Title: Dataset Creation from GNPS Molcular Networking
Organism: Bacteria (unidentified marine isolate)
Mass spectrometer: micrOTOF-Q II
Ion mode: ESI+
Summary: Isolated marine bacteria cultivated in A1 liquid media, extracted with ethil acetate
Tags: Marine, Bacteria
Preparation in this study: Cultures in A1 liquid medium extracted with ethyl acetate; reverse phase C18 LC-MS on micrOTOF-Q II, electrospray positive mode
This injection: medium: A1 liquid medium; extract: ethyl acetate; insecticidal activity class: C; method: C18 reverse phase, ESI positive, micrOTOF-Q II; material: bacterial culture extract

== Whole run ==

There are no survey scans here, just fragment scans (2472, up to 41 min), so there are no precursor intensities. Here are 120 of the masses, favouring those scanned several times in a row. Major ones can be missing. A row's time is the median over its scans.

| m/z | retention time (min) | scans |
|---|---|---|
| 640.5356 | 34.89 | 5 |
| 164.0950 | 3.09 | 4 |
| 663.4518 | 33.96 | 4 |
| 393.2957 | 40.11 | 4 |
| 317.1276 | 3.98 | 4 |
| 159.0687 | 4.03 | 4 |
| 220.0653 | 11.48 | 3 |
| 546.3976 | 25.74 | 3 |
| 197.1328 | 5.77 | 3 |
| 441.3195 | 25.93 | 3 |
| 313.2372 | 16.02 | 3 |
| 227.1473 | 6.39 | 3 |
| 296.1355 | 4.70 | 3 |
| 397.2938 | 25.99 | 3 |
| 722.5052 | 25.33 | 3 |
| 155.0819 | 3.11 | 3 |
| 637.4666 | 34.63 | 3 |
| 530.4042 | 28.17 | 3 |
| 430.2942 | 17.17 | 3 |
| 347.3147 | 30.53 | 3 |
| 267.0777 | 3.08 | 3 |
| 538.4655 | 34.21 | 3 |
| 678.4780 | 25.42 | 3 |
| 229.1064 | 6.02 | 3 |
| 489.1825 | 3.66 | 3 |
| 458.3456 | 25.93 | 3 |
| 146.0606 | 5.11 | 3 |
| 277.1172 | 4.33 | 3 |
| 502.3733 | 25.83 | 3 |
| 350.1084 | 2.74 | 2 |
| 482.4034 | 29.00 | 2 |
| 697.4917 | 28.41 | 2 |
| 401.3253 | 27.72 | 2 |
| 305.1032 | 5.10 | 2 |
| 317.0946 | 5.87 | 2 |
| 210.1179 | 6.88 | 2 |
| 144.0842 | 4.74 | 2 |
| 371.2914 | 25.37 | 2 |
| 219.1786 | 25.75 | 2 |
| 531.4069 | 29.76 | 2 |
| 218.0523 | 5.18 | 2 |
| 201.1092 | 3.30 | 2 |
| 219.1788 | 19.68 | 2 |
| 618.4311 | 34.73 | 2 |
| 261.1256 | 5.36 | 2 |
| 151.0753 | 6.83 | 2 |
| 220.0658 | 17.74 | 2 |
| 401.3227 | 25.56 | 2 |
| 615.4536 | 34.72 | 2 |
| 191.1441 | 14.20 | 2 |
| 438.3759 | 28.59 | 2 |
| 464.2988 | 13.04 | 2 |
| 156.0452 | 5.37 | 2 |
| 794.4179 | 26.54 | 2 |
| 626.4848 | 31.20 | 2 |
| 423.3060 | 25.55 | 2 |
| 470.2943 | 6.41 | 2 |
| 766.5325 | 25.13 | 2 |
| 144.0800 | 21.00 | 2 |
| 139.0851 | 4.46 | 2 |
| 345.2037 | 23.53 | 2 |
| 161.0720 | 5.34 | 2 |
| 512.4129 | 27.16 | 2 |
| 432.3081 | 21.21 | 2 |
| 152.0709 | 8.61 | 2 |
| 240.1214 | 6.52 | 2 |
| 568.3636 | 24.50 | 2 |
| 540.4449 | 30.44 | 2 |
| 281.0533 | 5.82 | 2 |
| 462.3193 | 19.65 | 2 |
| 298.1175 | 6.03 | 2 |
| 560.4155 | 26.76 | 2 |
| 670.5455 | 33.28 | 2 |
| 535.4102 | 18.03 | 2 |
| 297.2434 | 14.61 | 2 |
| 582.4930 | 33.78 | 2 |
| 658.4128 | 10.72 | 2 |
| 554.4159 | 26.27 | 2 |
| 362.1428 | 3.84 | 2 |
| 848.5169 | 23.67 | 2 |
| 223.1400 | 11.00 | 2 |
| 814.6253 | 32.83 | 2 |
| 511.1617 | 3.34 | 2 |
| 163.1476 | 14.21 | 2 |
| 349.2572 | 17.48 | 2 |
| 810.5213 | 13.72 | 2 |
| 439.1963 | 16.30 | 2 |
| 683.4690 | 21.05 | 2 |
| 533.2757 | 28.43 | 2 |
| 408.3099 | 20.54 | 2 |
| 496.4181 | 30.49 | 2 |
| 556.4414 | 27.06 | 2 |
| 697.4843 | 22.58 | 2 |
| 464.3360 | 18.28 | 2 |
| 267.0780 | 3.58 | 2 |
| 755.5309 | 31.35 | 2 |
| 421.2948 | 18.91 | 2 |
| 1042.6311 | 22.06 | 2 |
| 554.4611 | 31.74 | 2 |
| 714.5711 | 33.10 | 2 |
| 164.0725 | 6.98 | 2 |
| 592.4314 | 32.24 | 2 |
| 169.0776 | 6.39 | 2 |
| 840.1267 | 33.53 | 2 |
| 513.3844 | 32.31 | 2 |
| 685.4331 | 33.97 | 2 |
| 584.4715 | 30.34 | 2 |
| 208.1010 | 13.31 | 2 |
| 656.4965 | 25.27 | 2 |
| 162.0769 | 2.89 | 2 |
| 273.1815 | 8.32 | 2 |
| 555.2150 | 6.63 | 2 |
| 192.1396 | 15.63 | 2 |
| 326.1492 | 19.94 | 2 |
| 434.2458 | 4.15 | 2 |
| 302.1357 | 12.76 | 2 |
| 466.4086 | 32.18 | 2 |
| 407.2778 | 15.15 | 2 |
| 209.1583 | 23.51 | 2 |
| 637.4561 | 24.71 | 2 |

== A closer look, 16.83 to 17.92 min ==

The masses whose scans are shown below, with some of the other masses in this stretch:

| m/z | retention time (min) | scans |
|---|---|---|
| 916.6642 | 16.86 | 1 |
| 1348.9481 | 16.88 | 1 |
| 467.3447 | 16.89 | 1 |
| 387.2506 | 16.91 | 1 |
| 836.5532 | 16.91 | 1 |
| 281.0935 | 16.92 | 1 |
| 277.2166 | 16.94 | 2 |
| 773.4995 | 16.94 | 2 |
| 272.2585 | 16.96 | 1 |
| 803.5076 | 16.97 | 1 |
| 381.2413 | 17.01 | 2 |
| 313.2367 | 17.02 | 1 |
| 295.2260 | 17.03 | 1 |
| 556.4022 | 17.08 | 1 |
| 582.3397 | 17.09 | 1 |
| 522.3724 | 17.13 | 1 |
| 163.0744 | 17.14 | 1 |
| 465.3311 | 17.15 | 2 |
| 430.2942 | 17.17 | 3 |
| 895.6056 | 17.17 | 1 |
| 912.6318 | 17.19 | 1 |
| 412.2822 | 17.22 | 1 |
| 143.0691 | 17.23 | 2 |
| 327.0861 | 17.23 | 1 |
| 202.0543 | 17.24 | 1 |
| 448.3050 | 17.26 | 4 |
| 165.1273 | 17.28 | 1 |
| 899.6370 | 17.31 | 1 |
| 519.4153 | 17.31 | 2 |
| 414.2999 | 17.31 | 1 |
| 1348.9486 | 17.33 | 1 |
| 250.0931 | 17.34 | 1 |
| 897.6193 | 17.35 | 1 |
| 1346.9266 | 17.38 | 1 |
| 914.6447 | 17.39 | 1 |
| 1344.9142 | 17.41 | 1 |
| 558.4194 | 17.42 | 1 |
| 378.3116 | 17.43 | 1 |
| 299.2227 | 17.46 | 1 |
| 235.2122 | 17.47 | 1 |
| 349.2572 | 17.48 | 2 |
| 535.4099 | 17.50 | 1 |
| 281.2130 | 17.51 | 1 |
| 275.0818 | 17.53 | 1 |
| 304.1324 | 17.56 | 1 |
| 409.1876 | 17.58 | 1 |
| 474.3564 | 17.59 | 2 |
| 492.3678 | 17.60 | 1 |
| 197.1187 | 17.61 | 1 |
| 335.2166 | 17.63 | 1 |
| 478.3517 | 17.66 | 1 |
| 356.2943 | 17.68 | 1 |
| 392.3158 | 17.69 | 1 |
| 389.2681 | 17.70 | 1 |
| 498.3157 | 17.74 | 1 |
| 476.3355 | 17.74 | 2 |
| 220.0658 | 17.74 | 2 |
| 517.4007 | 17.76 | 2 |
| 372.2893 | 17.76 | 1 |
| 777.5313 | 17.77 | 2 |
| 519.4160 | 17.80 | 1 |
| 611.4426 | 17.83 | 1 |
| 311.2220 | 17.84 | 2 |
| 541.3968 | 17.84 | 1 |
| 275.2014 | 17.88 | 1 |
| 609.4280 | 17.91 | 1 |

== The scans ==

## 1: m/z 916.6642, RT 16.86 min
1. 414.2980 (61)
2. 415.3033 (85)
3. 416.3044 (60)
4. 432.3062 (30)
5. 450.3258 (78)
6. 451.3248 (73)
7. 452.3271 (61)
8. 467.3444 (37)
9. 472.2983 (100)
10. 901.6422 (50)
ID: Ion formula C52H90N3O10+; adduct and structure open. Another ion of the same compound would help confirm this. (p = 0.95).
Assigned peaks:
416.3044 = C28H38N3+
415.3033 = C23H43O6+

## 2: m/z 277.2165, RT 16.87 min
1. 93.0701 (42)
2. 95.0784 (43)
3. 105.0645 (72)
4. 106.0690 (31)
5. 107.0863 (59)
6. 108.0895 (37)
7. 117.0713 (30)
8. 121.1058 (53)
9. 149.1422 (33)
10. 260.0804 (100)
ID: Best ion formula, uncertain: C18H29O2+. Much of the strong signal is not assigned to this ion.

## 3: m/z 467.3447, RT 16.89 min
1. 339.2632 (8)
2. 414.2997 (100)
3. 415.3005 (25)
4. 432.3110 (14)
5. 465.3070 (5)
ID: Ion C26H47N2O5+, likely [M+NH4]+ of C26H43NO5; structure open. (p = 0.98). Likely class: Steroids and steroid derivatives.
Assigned peaks:
432.3110 = C26H42NO4+ (H2O + NH3 lost)
414.2997 = C26H40NO3+ (2 H2O + NH3 lost)
Candidates for C26H43NO5 [M+NH4]+, with the chance of each:
Glycohyodeoxycholic acid, CC(CCC(=O)NCC(=O)O)C1CCC2C3CC(O)C4CC(O)CCC4(C)C3CCC12C, p=24%
glycodeoxycholic acid, CC(CCC(=O)NCC(=O)O)C1CCC2C3CCC4CC(O)CCC4(C)C3CC(O)C12C, p=23%
something else, p=53%

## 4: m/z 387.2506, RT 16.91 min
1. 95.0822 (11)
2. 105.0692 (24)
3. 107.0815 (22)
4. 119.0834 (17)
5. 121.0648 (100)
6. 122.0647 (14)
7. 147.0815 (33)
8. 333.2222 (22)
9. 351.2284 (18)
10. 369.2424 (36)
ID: Ion formula C24H35O4+; adduct and structure open. (p = 0.99).
Assigned peaks:
369.2424 = C24H33O3+ (H2O lost)
351.2284 = C24H31O2+ (2 H2O lost)
333.2222 = C24H29O+ (3 H2O lost)
147.0815 = C10H11O+
121.0648 = C8H9O+
119.0834 = C9H11+
105.0692 = C8H9+

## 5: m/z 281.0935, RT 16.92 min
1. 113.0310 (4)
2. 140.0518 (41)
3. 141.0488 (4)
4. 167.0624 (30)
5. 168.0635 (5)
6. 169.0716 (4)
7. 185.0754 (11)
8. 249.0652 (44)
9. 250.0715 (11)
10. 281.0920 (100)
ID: Mass differences fit CH4O to 249.0652. No formula scored well. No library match.

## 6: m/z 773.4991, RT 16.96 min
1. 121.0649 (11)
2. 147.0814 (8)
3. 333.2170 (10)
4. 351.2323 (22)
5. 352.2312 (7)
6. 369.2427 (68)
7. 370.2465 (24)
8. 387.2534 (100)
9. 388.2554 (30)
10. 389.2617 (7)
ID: Ion formula C48H69O8+; adduct and structure open. (p = 0.93). Likely class: Steroids and steroid derivatives.
Assigned peaks:
387.2534 = C24H35O4+
333.2170 = C24H29O+
147.0814 = C10H11O+
121.0649 = C8H9O+

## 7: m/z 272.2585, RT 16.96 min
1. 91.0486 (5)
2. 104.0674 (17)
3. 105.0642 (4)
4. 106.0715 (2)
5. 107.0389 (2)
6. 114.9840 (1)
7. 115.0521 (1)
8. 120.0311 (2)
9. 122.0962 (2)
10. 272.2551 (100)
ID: Best ion formula, uncertain: C16H34NO2+.

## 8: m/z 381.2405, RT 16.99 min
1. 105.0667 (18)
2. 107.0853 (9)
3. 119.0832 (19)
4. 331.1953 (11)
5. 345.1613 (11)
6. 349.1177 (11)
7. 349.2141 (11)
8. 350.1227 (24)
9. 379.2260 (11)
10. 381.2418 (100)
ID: Mass differences fit CH4O to 349.2141. No formula scored well. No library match.

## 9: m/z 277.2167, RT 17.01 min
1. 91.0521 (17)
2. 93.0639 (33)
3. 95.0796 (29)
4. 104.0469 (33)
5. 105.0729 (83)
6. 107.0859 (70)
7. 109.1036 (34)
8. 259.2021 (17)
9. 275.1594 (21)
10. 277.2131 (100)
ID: Best ion formula, uncertain: C18H29O2+. Much of the strong signal is not assigned to this ion.

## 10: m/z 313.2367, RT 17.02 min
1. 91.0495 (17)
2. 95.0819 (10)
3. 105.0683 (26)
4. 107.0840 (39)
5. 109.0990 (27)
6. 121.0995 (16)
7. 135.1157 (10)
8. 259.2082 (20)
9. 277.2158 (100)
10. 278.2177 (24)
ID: Ion C18H33O4+, likely [M+H]+ of C18H32O4; structure open. (p = 0.80).
Assigned peaks:
277.2158 = C18H29O2+ (2 H2O lost)
135.1157 = C10H15+
121.0995 = C9H13+
109.0990 = C8H13+
107.0840 = C8H11+
105.0683 = C8H9+

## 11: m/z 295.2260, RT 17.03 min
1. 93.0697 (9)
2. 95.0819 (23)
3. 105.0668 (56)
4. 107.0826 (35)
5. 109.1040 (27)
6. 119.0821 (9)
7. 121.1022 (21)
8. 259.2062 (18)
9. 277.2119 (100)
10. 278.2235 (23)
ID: Ion formula C18H31O3+; adduct and structure open. (p = 0.96).
Assigned peaks:
277.2119 = C18H29O2+ (H2O lost)
259.2062 = C18H27O+ (2 H2O lost)
121.1022 = C9H13+
93.0697 = C7H9+

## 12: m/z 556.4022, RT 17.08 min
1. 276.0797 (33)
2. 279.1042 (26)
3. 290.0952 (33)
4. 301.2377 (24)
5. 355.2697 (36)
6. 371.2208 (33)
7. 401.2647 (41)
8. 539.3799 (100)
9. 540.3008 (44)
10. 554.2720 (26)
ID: No formula scored well. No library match.

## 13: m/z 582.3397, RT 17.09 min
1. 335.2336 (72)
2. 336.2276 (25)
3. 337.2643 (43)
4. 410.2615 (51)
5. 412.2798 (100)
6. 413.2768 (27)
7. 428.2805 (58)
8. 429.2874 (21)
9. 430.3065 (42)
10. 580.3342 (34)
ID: Tentative formulas, best first: C27H53NO10P+, score 0.12. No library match.

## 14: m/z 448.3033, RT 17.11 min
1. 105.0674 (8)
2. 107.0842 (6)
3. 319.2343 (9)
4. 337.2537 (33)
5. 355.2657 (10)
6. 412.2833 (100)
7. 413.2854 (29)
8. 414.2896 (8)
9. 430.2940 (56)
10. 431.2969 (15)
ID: Ion formula C26H42NO5+; adduct and structure open. (p = 1.00). Likely class: Steroids and steroid derivatives.
Assigned peaks:
430.2940 = C26H40NO4+ (H2O lost)
412.2833 = C26H38NO3+ (2 H2O lost)
337.2537 = C24H33O+
107.0842 = C8H11+

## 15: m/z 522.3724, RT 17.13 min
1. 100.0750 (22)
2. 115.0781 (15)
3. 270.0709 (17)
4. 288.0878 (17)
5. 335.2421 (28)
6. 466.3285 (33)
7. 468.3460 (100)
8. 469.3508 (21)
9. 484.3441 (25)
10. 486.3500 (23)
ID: Mass differences fit 2 H2O to 486.3500. Tentative formulas, best first: C29H52N3O3S+, score 0.24. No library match.

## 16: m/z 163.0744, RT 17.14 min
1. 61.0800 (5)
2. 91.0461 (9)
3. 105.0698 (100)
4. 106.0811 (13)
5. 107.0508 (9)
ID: Ion C10H11O2+, likely [M+H]+ of C10H10O2; structure open. (p = 0.76).
Assigned peaks:
105.0698 = C8H9+ (C2H2O2 lost)
Candidates for C10H10O2 [M+H]+, with the chance of each:
Isosafrole, CC=Cc1ccc2c(c1)OCO2, p=30%
something else, p=70%

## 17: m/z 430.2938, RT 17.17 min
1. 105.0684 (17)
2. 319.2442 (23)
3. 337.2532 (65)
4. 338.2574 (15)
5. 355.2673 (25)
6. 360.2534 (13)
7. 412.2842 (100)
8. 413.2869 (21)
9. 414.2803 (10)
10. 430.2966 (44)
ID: [M+H-2H2O]+ of C26H43NO6; a weak lead is glycocholic acid, CC(CCC(=O)NCC(=O)O)C1CCC2C3C(O)CC4CC(O)CCC4(C)C3CC(O)C12C or something close to it. (p = 0.64). Likely class: Steroids and steroid derivatives.
Assigned peaks:
430.2966 = precursor
412.2842 = C26H38NO3+ (H2O lost)
360.2534 = C22H34NO3+ (C4H6O lost)
337.2532 = C24H33O+ (C2H7NO3 lost)
105.0684 = C8H9+
Candidates, with the chance of each:
glycocholic acid, CC(CCC(=O)NCC(=O)O)C1CCC2C3C(O)CC4CC(O)CCC4(C)C3CC(O)C12C as [M+H-2H2O]+, p=23%
CC(CCC(=O)NCC(=O)O)C1CCC2C3C(O)C=C4CC(O)CCC4(C)C3CCC12C as [M+H-H2O]+, p=7%
glycohyocholic acid, CC(CCC(=O)NCC(=O)O)C1CCC2C3C(O)C(O)C4CC(O)CCC4(C)C3CCC12C as [M+H-2H2O]+, p=6%
CC(CCC(=O)NCC(=O)O)C1CCC2C3CCC4CC(=O)CCC4(C)C3CC(O)C12C as [M+H-H2O]+ (in silico), p=3%
something else, p=61%

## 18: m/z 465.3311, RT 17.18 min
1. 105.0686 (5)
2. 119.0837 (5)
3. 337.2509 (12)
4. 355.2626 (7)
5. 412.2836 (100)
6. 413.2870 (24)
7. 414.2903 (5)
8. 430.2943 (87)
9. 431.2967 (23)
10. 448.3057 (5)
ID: Ion formula C26H45N2O5+; adduct and structure open. (p = 0.99). Likely class: Steroids and steroid derivatives.
Assigned peaks:
448.3057 = C26H42NO5+ (NH3 lost)
430.2943 = C26H40NO4+ (H2O + NH3 lost)
412.2836 = C26H38NO3+ (2 H2O + NH3 lost)
355.2626 = C24H35O2+
337.2509 = C24H33O+
119.0837 = C9H11+
105.0686 = C8H9+

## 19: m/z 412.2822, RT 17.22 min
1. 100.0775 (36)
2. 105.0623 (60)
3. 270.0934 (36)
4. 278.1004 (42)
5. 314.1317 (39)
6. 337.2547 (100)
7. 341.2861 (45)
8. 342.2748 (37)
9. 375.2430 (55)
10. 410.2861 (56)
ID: Best ion formula, uncertain: C26H38NO3+. Another ion of the same compound would help confirm this. Much of the strong signal is not assigned to this ion.

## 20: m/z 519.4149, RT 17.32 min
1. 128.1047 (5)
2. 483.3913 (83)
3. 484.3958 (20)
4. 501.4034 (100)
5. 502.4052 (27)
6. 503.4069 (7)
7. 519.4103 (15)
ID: Ion C31H55N2O4+, likely [M+H]+ of C31H54N2O4; structure open. (p = 0.97). Likely class: Steroids and steroid derivatives.
Assigned peaks:
519.4103 = precursor
501.4034 = C31H53N2O3+ (H2O lost)
483.3913 = C31H51N2O2+ (2 H2O lost)
128.1047 = C7H14NO+
Candidates for C31H54N2O4 [M+H]+, with the chance of each:
CC(=O)NCCCCCNC(=O)CCC(C)C1CCC2C3CCC4CC(O)CCC4(C)C3CC(O)C12C (in silico), p=16%
something else, p=84%

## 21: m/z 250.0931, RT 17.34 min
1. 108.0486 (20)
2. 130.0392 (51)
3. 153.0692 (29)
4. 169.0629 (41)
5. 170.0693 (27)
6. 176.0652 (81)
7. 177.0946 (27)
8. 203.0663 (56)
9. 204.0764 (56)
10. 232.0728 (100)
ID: No formula scored well. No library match.

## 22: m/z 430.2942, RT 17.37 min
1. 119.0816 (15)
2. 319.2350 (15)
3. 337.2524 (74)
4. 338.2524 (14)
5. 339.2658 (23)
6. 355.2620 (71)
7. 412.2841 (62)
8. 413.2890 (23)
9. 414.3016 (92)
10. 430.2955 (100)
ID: Ion formula C26H40NO4+; adduct and structure open. Another ion of the same compound would help confirm this. (p = 0.95).
Assigned peaks:
430.2955 = precursor
412.2841 = C26H38NO3+ (H2O lost)
355.2620 = C24H35O2+ (C2H5NO2 lost)
339.2658 = C24H35O+ (C2H5NO3 lost)
337.2524 = C24H33O+ (C2H7NO3 lost)

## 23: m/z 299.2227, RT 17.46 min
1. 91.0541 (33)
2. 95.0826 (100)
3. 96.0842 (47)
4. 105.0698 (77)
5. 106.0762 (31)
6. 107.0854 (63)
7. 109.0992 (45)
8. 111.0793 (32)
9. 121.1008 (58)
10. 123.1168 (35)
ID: Small ions: 123.1168 C9H15+, 107.0854 C8H11+. No formula scored well. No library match.

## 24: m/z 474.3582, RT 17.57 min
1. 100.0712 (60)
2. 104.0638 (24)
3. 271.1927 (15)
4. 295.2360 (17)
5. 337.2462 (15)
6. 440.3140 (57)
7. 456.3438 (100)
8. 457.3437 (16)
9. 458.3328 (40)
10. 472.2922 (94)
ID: Ion formula C29H48NO4+; adduct and structure open. Another ion of the same compound would help confirm this. Much of the strong signal is not assigned to this ion.

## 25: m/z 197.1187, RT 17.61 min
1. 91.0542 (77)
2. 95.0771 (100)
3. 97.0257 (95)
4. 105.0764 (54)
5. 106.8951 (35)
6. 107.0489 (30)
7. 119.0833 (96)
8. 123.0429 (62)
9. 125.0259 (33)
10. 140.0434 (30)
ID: Small ions: 91.0542 C7H7+. No formula scored well. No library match.

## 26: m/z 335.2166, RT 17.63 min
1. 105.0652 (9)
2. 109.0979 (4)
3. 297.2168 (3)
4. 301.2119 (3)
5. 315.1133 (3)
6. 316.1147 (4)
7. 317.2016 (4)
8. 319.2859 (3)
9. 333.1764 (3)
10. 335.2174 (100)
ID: Best ion formula, uncertain: C18H32NaO4+. Another ion of the same compound would help confirm this.

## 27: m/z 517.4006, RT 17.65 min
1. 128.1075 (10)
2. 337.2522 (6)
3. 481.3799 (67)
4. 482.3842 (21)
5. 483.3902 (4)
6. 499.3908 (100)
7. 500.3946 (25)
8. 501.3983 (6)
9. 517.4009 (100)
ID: Best ion formula, uncertain: C31H53N2O4+. (p = 0.64).
Assigned peaks:
517.4009 = precursor
499.3908 = C31H51N2O3+ (H2O lost)
481.3799 = C31H49N2O2+ (2 H2O lost)
128.1075 = C7H14NO+
Candidates for C31H54N2O5 [M+H-H2O]+, with the chance of each:
N-acetyl-cadaverine-CA, CC(=O)NCCCCCNC(=O)CCC(C)C1CCC2C3C(O)CC4CC(O)CCC4(C)C3CC(O)C12C (in silico), p=10%
something else, p=90%

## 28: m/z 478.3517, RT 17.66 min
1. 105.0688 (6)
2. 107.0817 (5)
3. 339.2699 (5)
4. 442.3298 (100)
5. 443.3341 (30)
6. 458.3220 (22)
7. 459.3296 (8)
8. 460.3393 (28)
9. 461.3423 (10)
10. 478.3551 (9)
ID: Ion C28H48NO5+, likely [M+H]+ of C28H47NO5; structure open. (p = 0.93). Likely class: Steroids and steroid derivatives.
Assigned peaks:
478.3551 = precursor
460.3393 = C28H46NO4+ (H2O lost)
442.3298 = C28H44NO3+ (2 H2O lost)
105.0688 = C8H9+

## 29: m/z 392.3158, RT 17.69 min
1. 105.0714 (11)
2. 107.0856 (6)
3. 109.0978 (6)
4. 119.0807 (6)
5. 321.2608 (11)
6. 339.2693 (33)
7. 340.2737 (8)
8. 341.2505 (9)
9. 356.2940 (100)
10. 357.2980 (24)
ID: Ion C24H42NO3+, likely [M+H]+ of C24H41NO3; structure open. (p = 0.96). Likely class: Steroids and steroid derivatives.
Assigned peaks:
356.2940 = C24H38NO+ (2 H2O lost)
339.2693 = C24H35O+ (2 H2O + NH3 lost)
107.0856 = C8H11+
Candidates for C24H41NO3 [M+H]+, with the chance of each:
CC(CCC(N)=O)C1CCC2C3CCC4CC(O)CCC4(C)C3CC(O)C12C, p=24%
CC(CCC(N)=O)C1CCC2C3C(O)CC4CC(O)CCC4(C)C3CCC12C, p=11%
CC(CCC(N)=O)C1CCC2C3CC(O)C4CC(O)CCC4(C)C3CCC12C (in silico), p=4%
something else, p=61%

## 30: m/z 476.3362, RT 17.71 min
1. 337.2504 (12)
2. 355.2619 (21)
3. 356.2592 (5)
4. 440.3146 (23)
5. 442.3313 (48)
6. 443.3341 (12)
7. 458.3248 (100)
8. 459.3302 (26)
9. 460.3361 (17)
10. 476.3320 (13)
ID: Ion C28H46NO5+, likely [M+H]+ of C28H45NO5; structure open. (p = 0.75).
Assigned peaks:
476.3320 = precursor
458.3248 = C28H44NO4+ (H2O lost)
440.3146 = C28H42NO3+ (2 H2O lost)
356.2592 = C23H34NO2+
355.2619 = C24H35O2+
Candidates for C28H45NO5 [M+H]+, with the chance of each:
CC(CCC(=O)NCCCC(=O)O)C1CCC2C3CCC4CC(=O)CCC4(C)C3CC(O)C12C (in silico), p=15%
something else, p=85%

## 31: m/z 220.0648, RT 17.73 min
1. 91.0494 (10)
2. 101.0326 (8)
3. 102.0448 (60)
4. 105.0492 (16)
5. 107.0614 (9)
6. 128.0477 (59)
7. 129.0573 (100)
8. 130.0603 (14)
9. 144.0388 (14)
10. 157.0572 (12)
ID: Tentative formulas, best first: C9H10N5S+, score 0.70. The first would be C9H9N5S as [M+H]+. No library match.

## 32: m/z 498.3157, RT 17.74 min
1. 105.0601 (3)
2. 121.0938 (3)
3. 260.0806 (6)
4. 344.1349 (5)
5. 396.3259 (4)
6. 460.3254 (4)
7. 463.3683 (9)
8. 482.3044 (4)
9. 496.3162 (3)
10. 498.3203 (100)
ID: Elutes with scan 30, and the two masses fit one molecule, C28H45NO5, as [M+H]+ there and [M+Na]+ here. That would make the ion C28H45NNaO5+.

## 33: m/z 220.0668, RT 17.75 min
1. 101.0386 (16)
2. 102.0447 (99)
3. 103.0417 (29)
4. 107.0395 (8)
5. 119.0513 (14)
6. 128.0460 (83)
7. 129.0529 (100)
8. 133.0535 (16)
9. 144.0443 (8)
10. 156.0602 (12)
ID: No formula scored well. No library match.

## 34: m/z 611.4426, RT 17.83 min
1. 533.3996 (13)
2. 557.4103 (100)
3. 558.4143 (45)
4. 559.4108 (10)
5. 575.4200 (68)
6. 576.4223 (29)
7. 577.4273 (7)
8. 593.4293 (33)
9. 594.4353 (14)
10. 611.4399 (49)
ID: Ion C37H59N2O5+, likely [M+H]+ of C37H58N2O5; structure open. (p = 0.90). Likely class: Steroids and steroid derivatives.
Assigned peaks:
611.4399 = precursor
593.4293 = C37H57N2O4+ (H2O lost)
575.4200 = C37H55N2O3+ (2 H2O lost)
559.4108 = C33H55N2O5+ (C4H4 lost)
557.4103 = C37H53N2O2+ (3 H2O lost)
533.3996 = C36H53O3+ (CH6N2O2 lost)
Candidates for C37H58N2O5 [M+H]+, with the chance of each:
CC(CCC(=O)NCCCCCNC(=O)Cc1ccccc1)C1CCC2C3C(O)CC4CC(O)CCC4(C)C3CC(O)C12C (in silico), p=15%
Cc1ccc(C(=O)NCCCCCNC(=O)CCC(C)C2CCC3C4C(O)CC5CC(O)CCC5(C)C4CC(O)C23C)cc1 (in silico), p=5%
something else, p=80%

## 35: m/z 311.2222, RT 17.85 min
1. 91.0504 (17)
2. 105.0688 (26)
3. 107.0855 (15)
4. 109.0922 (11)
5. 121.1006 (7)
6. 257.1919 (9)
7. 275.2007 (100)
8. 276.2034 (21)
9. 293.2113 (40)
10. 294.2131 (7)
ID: Ion C18H31O4+, likely [M+H]+ of C18H30O4; structure open. (p = 0.81).
Assigned peaks:
293.2113 = C18H29O3+ (H2O lost)
275.2007 = C18H27O2+ (2 H2O lost)
121.1006 = C9H13+
107.0855 = C8H11+
105.0688 = C8H9+

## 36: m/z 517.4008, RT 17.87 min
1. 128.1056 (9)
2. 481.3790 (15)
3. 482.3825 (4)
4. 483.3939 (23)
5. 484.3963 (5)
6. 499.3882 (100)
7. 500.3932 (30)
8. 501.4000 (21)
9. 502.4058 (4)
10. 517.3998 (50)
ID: Best ion formula, uncertain: C31H53N2O4+. (p = 0.64).
Assigned peaks:
517.3998 = precursor
499.3882 = C31H51N2O3+ (H2O lost)
481.3790 = C31H49N2O2+ (2 H2O lost)
128.1056 = C7H14NO+
Candidates for C31H54N2O5 [M+H-H2O]+, with the chance of each:
N-acetyl-cadaverine-CA, CC(=O)NCCCCCNC(=O)CCC(C)C1CCC2C3C(O)CC4CC(O)CCC4(C)C3CC(O)C12C (in silico), p=10%
something else, p=90%

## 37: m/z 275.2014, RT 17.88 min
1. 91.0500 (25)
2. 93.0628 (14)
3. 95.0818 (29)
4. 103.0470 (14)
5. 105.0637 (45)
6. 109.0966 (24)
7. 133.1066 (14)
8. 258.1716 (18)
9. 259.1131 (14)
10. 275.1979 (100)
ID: Ion formula C18H27O2+; adduct and structure open. Possibly formed in the source. Much of the strong signal is not assigned to this ion.

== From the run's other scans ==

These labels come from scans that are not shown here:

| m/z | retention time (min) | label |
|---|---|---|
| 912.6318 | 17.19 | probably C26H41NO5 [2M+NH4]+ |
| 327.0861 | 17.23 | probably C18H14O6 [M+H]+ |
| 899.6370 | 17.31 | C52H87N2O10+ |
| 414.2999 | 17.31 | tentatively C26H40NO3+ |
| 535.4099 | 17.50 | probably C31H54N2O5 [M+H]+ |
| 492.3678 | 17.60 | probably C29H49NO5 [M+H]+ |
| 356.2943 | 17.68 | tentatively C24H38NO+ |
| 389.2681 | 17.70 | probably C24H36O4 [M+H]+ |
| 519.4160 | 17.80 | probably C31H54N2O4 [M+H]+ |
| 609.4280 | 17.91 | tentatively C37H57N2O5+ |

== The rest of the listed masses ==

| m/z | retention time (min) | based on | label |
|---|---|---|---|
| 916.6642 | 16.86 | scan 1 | probably C52H90N3O10+ |
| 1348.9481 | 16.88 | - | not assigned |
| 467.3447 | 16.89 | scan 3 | probably C26H43NO5 [M+NH4]+ |
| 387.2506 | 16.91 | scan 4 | C24H35O4+ |
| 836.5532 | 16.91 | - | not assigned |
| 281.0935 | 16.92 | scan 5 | not assigned |
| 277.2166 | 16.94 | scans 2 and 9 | tentatively C18H29O2+ (the spectrum may be mixed) |
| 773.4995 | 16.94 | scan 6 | C48H69O8+ |
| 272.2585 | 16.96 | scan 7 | tentatively C16H34NO2+ |
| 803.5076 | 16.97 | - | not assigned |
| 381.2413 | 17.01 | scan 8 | not assigned |
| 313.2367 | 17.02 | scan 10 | probably C18H32O4 [M+H]+ |
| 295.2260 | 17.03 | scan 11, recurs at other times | C18H31O3+ (perhaps background, or a peak's tail) |
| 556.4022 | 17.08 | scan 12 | not assigned |
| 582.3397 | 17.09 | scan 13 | not assigned |
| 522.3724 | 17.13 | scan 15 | not assigned |
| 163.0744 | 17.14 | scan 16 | probably C10H10O2 [M+H]+ |
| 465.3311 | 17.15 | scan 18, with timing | probably [M+NH4]+ of the molecule that gives 912.6318 (C26H41NO5) |
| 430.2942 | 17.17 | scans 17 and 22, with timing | tentatively glycocholic acid or an isomer, C26H43NO6 [M+H-2H2O]+, though it may just be [M+H-H2O]+ of the molecule that gives 912.6318 (C26H41NO5) |
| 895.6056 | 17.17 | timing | probably [2M+H]+ of the molecule that gives 912.6318 (C26H41NO5) |
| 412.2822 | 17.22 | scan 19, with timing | probably [M+H-2H2O]+ of the molecule that gives 912.6318 (C26H41NO5) |
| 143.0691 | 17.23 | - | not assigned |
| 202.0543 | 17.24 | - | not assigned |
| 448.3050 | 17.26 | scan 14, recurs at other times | C26H42NO5+ (perhaps background, or a peak's tail) |
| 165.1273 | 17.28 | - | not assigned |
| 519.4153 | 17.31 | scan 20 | probably C31H54N2O4 [M+H]+ |
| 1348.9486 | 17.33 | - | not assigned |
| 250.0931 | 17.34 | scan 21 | not assigned |
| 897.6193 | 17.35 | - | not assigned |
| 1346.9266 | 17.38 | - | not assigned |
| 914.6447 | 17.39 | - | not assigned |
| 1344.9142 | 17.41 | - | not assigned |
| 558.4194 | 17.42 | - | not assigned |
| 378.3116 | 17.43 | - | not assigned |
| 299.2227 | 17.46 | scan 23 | not assigned |
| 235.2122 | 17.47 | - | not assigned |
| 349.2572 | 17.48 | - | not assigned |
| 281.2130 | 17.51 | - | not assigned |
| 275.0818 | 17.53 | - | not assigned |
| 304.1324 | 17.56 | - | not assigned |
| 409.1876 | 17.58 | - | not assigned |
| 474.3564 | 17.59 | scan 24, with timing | probably [M+H-H2O]+ of the molecule that gives 492.3678 (C29H49NO5) |
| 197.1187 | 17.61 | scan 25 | not assigned |
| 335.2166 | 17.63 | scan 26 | tentatively C18H32NaO4+ |
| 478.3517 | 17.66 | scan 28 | probably C28H47NO5 [M+H]+ |
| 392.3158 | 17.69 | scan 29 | probably C24H41NO3 [M+H]+ |
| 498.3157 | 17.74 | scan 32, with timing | probably [M+Na]+ of the molecule that gives 476.3355 (C28H45NO5) |
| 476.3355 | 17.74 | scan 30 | probably C28H45NO5 [M+H]+ |
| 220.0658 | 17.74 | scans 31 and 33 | not assigned |
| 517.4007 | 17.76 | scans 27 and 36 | tentatively C31H53N2O4+ |
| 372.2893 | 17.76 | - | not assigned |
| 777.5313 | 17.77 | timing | probably [2M+H]+ of the molecule that gives 389.2681 (C24H36O4) |
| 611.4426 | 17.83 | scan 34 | probably C37H58N2O5 [M+H]+ |
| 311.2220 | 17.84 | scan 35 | probably C18H30O4 [M+H]+ |
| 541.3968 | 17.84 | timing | probably [M+Na]+ of the molecule that gives 519.4160 (C31H54N2O4) |
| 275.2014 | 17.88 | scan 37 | probably C18H27O2+ (the spectrum may be mixed) |

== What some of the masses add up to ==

- At 17.19 min, 4 masses probably come from one molecule, C26H41NO5: 912.6318 [2M+NH4]+, 465.3311 [M+NH4]+, 412.2822 [M+H-2H2O]+ and 895.6056 [2M+H]+.
- At 17.60 min, 2 masses probably come from one molecule, C29H49NO5: 492.3678 [M+H]+ and 474.3564 [M+H-H2O]+.
- At 17.70 min, 2 masses probably come from one molecule, C24H36O4: 389.2681 [M+H]+ and 777.5313 [2M+H]+.
- At 17.74 min, 2 masses probably come from one molecule, C28H45NO5: 476.3355 [M+H]+ and 498.3157 [M+Na]+.
- At 17.80 min, 2 masses probably come from one molecule, C31H54N2O4: 519.4160 [M+H]+ and 541.3968 [M+Na]+.